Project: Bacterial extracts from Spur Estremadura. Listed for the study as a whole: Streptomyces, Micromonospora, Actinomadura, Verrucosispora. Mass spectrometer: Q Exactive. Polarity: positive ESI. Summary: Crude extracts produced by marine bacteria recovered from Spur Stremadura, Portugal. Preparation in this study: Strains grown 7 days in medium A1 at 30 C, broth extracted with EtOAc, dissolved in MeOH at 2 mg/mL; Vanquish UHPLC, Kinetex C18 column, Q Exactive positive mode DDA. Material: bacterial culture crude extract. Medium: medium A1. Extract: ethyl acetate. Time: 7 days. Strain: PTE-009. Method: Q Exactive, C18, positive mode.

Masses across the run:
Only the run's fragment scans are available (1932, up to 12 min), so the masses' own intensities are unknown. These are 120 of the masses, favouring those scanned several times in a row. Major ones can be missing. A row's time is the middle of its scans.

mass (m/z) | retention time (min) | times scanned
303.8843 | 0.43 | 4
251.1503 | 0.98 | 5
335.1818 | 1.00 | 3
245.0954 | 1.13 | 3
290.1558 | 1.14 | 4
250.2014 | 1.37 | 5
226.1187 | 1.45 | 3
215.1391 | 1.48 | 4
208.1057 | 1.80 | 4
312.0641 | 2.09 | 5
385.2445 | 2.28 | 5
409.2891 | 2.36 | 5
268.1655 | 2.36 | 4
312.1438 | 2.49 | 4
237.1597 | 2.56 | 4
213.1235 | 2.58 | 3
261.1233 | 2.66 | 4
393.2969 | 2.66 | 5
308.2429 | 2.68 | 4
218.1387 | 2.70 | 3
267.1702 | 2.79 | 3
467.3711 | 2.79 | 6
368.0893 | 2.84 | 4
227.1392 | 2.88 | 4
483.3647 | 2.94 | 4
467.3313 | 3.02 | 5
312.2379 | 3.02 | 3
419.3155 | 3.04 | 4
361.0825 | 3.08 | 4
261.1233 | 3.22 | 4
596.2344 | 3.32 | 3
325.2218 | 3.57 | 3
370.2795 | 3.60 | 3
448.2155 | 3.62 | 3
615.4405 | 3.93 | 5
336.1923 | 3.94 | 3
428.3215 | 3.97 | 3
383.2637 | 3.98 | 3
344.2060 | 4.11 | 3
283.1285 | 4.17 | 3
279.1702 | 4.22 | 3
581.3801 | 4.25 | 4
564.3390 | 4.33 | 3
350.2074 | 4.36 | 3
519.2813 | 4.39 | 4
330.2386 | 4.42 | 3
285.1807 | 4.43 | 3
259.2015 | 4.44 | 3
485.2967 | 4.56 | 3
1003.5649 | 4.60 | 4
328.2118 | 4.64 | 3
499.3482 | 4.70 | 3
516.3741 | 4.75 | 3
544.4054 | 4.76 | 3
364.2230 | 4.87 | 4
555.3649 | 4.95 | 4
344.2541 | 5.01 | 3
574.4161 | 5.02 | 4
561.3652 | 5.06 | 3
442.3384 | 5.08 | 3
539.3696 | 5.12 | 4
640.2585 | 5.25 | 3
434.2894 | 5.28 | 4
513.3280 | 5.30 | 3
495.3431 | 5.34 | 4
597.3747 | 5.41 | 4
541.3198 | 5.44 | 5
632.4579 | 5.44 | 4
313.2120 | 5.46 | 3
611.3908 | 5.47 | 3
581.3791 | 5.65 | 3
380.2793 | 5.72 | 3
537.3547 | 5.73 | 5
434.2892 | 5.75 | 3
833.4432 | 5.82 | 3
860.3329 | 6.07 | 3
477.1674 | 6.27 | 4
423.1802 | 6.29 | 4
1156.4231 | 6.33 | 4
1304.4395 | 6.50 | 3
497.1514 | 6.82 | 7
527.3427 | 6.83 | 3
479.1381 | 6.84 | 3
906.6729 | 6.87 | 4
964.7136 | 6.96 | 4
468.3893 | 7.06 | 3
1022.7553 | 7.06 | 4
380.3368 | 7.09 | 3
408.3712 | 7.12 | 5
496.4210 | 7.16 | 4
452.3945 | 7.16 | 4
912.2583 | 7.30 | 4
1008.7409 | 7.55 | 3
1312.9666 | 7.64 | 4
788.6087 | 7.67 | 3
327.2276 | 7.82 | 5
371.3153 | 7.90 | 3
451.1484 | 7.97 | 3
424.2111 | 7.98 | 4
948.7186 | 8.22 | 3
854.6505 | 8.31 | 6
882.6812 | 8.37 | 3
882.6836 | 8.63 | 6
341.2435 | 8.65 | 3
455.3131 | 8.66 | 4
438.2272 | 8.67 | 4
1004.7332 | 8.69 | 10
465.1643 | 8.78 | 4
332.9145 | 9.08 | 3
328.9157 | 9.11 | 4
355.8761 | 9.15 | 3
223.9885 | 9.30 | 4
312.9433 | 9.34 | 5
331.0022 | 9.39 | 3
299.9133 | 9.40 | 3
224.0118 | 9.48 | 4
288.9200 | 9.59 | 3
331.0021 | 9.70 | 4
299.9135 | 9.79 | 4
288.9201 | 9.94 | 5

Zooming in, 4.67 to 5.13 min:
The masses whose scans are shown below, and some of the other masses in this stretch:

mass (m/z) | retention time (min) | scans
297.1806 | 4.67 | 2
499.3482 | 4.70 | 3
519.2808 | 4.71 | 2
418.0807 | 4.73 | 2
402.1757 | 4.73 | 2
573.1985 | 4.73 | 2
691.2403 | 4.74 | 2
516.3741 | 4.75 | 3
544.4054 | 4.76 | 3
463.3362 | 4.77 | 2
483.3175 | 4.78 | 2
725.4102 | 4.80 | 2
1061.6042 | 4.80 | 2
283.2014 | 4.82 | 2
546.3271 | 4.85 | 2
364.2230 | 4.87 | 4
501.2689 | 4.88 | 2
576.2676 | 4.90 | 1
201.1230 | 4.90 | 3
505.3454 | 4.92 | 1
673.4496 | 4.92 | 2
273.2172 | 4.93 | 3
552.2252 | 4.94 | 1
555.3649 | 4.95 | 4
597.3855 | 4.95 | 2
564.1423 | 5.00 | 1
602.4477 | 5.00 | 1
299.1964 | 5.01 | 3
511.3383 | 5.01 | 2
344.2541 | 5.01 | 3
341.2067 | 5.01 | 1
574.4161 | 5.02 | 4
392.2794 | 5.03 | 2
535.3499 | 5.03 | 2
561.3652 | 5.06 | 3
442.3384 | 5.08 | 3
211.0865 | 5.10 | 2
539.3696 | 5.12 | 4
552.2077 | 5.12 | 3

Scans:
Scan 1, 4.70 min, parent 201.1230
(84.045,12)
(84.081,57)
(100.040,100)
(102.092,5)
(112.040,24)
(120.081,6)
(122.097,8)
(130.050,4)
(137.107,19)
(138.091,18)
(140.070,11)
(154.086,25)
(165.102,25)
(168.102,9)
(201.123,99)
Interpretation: The ion is C9H17N2O3+.
Chance of each structure for C9H16N2O3 [M+H]+:
  1-[5-(hydroxyamino)pentyl]pyrrolidine-2,5-dione, O=C1CCC(=O)N1CCCCCNO: 0.39
  something else: 0.61
Fragment ions:
  84.045: C4H6NO+
  84.081: C5H10N+
  100.040: C4H6NO2+
  102.092: C5H12NO+ loss of C4H5NO2
  112.040: C5H6NO2+ loss of C4H11NO
  120.081: C8H10N+
  122.097: C8H12N+ loss of CH5NO3
  137.107: C8H13N2+ loss of CH2O2 + H2O
  138.091: C8H12NO+ loss of CH5NO2
  140.070: C7H10NO2+ loss of C2H7NO
  154.086: C8H12NO2+ loss of CH5NO
  165.102: C9H13N2O+ loss of 2 H2O
  201.123: C9H17N2O3+ precursor

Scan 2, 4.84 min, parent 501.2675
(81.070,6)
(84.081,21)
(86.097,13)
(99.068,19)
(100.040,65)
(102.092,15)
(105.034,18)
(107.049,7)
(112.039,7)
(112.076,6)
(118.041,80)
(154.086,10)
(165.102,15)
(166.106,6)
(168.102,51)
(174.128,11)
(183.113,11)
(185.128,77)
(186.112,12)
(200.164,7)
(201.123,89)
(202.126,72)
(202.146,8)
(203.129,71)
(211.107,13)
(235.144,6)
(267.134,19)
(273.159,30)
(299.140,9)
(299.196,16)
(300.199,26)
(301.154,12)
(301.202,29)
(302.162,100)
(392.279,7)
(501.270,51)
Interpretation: Low-mass fragments fit 86.097 C5H12N+, 84.081 C5H10N+.

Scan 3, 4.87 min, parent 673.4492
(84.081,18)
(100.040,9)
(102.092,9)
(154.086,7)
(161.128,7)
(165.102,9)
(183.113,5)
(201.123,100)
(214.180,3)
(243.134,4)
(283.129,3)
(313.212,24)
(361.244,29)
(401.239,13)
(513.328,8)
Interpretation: Tentative composition C32H61N6O9+.
Fragment ions:
  84.081: C5H10N+
  100.040: C4H6NO2+
  102.092: C5H12NO+
  154.086: C8H12NO2+
  161.128: C7H17N2O2+
  165.102: C9H13N2O+
  183.113: C9H15N2O2+
  201.123: C9H17N2O3+
  361.244: C16H33N4O5+

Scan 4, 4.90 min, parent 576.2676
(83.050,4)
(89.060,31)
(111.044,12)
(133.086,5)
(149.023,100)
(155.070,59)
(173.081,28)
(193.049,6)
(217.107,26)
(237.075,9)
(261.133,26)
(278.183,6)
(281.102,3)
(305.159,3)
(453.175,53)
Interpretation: Ion C26H42NO13+, likely [M+NH4]+ of C26H38O13; structure open.
Fragment ions:
  83.050: C5H7O+
  89.060: C4H9O2+
  111.044: C6H7O2+
  133.086: C6H13O3+
  149.023: C8H5O3+
  155.070: C8H11O3+
  173.081: C8H13O4+
  193.049: C10H9O4+
  217.107: C10H17O5+
  237.075: C12H13O5+
  261.133: C12H21O6+

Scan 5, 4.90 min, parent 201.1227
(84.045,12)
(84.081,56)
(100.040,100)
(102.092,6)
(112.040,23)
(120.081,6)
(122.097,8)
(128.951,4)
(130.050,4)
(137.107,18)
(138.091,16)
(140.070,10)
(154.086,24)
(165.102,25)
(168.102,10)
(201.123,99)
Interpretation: The ion is C9H17N2O3+.
Chance of each structure for C9H16N2O3 [M+H]+:
  1-[5-(hydroxyamino)pentyl]pyrrolidine-2,5-dione, O=C1CCC(=O)N1CCCCCNO: 0.40
  something else: 0.60
Fragment ions:
  84.045: C4H6NO+
  84.081: C5H10N+
  100.040: C4H6NO2+
  102.092: C5H12NO+ loss of C4H5NO2
  112.040: C5H6NO2+ loss of C4H11NO
  120.081: C8H10N+
  122.097: C8H12N+ loss of CH5NO3
  137.107: C8H13N2+ loss of CH2O2 + H2O
  138.091: C8H12NO+ loss of CH5NO2
  140.070: C7H10NO2+ loss of C2H7NO
  154.086: C8H12NO2+ loss of CH5NO
  165.102: C9H13N2O+ loss of 2 H2O
  201.123: C9H17N2O3+ precursor

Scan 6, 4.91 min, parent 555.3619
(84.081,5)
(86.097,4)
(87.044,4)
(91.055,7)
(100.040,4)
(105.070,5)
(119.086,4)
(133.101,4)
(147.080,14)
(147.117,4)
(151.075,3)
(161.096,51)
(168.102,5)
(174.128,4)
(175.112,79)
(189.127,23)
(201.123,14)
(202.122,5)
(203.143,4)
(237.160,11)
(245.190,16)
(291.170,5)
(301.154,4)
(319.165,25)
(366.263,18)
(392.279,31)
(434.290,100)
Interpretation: Tentative composition C32H52NaO6+. Another ion of the same compound would help confirm this.
Fragment ions:
  87.044: C4H7O2+
  91.055: C7H7+
  105.070: C8H9+
  201.123: C12H18NaO+
  291.170: C19H24NaO+

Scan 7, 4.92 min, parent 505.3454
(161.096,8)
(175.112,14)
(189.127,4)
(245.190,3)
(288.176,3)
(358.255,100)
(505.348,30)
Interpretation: Tentative formulas, best first: C29H49N2O3S+, score 0.11.

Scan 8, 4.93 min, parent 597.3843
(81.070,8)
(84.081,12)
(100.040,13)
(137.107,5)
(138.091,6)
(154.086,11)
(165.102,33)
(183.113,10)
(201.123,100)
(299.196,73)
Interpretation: Ion C30H53N4O8+, likely [2M+H]+ of C15H26N2O4; structure open. Another ion of the same compound would help confirm this.
Fragment ions:
  81.070: C6H9+
  84.081: C5H10N+
  100.040: C4H6NO2+
  137.107: C8H13N2+
  138.091: C8H12NO+
  154.086: C8H12NO2+
  165.102: C9H13N2O+
  183.113: C9H15N2O2+
  201.123: C9H17N2O3+

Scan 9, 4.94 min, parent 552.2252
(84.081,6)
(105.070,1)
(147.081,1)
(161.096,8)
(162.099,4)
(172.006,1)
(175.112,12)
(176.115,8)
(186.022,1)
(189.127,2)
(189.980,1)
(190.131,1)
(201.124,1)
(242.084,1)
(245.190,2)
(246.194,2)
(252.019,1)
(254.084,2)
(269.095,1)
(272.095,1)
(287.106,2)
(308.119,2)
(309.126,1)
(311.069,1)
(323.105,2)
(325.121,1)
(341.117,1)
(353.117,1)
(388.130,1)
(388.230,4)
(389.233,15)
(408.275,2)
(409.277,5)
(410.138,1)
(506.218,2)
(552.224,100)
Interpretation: Precursor loses CH2O2 to 506.218. Low-mass fragments fit 84.081 C5H10N+.

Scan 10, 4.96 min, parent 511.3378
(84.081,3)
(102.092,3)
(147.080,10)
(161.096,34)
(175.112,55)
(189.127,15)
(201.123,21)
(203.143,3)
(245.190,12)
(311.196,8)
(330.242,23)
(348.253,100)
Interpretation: Tentative formulas, best first: C27H47N2O7+, score 0.09.

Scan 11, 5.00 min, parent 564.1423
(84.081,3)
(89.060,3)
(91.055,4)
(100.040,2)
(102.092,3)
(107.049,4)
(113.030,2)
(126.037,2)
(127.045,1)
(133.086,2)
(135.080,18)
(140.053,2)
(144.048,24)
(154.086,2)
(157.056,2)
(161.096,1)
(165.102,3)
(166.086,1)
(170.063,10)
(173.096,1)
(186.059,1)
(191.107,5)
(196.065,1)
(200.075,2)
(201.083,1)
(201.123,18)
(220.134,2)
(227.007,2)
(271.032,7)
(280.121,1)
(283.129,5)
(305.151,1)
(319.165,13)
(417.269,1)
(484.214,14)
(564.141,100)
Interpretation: Low-mass fragments fit 89.060 C4H9O2+, 84.081 C5H10N+.

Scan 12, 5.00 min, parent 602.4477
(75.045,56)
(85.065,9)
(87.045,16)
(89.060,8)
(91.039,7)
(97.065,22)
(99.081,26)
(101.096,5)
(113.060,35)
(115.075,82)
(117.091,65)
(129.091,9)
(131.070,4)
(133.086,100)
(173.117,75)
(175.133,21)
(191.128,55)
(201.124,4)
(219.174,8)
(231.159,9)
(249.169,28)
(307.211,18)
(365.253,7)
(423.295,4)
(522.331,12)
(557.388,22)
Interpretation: Tentative composition C29H64NO11+.
Fragment ions:
  75.045: C3H7O2+
  85.065: C5H9O+
  87.045: C4H7O2+
  89.060: C4H9O2+
  91.039: C3H7O3+
  97.065: C6H9O+
  99.081: C6H11O+
  101.096: C6H13O+
  113.060: C6H9O2+
  115.075: C6H11O2+
  117.091: C6H13O2+
  129.091: C7H13O2+
  133.086: C6H13O3+
  173.117: C9H17O3+
  175.133: C9H19O3+
  191.128: C9H19O4+
  219.174: C15H23O+
  231.159: C12H23O4+
  249.169: C12H25O5+
  307.211: C15H31O6+
  557.388: C27H57O11+ loss of C2H7N

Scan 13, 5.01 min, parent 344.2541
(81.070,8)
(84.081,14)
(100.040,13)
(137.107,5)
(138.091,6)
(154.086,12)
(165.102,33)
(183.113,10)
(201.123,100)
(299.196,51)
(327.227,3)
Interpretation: Tentative composition C17H34N3O4+.
Fragment ions:
  81.070: C6H9+
  84.081: C5H10N+
  100.040: C4H6NO2+
  137.107: C8H13N2+
  138.091: C8H12NO+
  154.086: C8H12NO2+
  165.102: C9H13N2O+
  183.113: C9H15N2O2+
  201.123: C9H17N2O3+
  299.196: C15H27N2O4+ loss of C2H7N

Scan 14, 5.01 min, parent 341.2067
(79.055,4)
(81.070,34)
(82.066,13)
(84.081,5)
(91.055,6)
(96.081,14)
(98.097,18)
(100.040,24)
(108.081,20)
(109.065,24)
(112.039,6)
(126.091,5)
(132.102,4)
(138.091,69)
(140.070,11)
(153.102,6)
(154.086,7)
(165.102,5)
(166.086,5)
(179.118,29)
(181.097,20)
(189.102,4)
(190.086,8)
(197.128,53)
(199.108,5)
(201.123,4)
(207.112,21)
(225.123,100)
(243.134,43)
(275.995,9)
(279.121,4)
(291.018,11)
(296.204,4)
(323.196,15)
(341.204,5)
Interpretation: Ion C17H29N2O5+, likely [M+H]+ of C17H28N2O5; structure open.
Chance of each structure for C17H28N2O5 [M+H]+:
  CC1CC(C(=O)O)CN(C(=O)NCC2COC3(CCCCC3)O2)C1: 0.19
  CC(C)C(=O)CCOCCNC(=O)CN1C(=O)CC(C(C)C)C1=O: 0.08
  something else: 0.73
Fragment ions:
  79.055: C6H7+
  81.070: C6H9+
  82.066: C5H8N+
  84.081: C5H10N+
  91.055: C7H7+
  96.081: C6H10N+
  98.097: C6H12N+
  100.040: C4H6NO2+
  108.081: C7H10N+
  109.065: C7H9O+
  112.039: C5H6NO2+
  126.091: C7H12NO+
  138.091: C8H12NO+
  140.070: C7H10NO2+
  153.102: C8H13N2O+
  154.086: C8H12NO2+
  165.102: C9H13N2O+
  166.086: C9H12NO2+
  179.118: C10H15N2O+
  181.097: C9H13N2O2+
  197.128: C10H17N2O2+
  199.108: C9H15N2O3+
  201.123: C9H17N2O3+
  207.112: C11H15N2O2+
  225.123: C11H17N2O3+
  243.134: C11H19N2O4+ loss of C6H10O
  323.196: C17H27N2O4+ loss of H2O
  341.204: C17H29N2O5+ precursor

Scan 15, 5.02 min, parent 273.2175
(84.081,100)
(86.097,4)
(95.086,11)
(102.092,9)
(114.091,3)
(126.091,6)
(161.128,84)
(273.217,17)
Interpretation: Ion C14H29N2O3+, likely [M+H]+ of C14H28N2O3; structure open.
Fragment ions:
  84.081: C5H10N+
  95.086: C7H11+
  102.092: C5H12NO+
  126.091: C7H12NO+
  161.128: C7H17N2O2+
  273.217: C14H29N2O3+ precursor

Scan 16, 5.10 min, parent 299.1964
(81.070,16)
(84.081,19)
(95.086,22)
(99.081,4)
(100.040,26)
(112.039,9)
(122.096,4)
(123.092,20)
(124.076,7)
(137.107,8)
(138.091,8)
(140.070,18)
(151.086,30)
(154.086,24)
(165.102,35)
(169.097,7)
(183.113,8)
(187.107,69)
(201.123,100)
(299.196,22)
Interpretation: Comes out with scan 8, and together they fit one molecule, C15H26N2O4, as [2M+H]+ there and [M+H]+ here. Without that clue: Low-mass fragments fit 84.081 C5H10N+. Tentative formulas, best first: C15H27N2O4+, score 0.38.

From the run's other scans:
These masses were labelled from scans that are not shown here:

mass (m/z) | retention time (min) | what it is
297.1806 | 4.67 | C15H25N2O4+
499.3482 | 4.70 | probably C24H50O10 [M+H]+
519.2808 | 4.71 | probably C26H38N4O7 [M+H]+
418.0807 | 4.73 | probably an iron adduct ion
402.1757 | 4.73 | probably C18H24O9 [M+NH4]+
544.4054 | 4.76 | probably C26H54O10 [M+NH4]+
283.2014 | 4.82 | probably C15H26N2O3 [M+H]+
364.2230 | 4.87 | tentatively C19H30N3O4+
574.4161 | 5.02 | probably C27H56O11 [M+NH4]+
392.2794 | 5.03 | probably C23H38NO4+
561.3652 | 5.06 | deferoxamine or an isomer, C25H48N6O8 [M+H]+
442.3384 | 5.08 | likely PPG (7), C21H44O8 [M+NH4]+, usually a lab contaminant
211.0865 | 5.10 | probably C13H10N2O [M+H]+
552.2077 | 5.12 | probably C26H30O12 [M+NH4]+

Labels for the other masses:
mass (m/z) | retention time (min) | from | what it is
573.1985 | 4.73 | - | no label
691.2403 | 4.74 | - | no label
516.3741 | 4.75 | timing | probably [M+NH4]+ of the molecule that gives 499.3482 (C24H50O10)
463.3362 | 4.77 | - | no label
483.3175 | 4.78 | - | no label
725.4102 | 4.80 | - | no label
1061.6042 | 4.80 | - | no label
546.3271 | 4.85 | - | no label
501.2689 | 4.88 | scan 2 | no label
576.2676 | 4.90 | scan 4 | probably C26H38O13 [M+NH4]+
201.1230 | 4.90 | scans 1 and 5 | C9H17N2O3+
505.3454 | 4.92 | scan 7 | no label
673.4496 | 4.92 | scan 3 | tentatively C32H61N6O9+
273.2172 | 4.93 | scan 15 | probably C14H28N2O3 [M+H]+
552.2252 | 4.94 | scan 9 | no label
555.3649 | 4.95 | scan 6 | tentatively C32H52NaO6+
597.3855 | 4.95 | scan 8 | probably C15H26N2O4 [2M+H]+
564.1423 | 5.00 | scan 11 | no label
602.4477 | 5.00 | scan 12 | tentatively C29H64NO11+
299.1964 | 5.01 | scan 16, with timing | probably [M+H]+ of the molecule that gives 597.3855 (C15H26N2O4)
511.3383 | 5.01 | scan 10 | no label
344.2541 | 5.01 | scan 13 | tentatively C17H34N3O4+
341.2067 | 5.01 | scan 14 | probably C17H28N2O5 [M+H]+
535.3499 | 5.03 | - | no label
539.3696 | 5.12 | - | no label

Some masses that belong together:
- At 4.70 min, 2 masses probably come from one molecule, C24H50O10: 499.3482 [M+H]+ and 516.3741 [M+NH4]+.
- At 4.95 min, 2 masses probably come from one molecule, C15H26N2O4: 597.3855 [2M+H]+ and 299.1964 [M+H]+.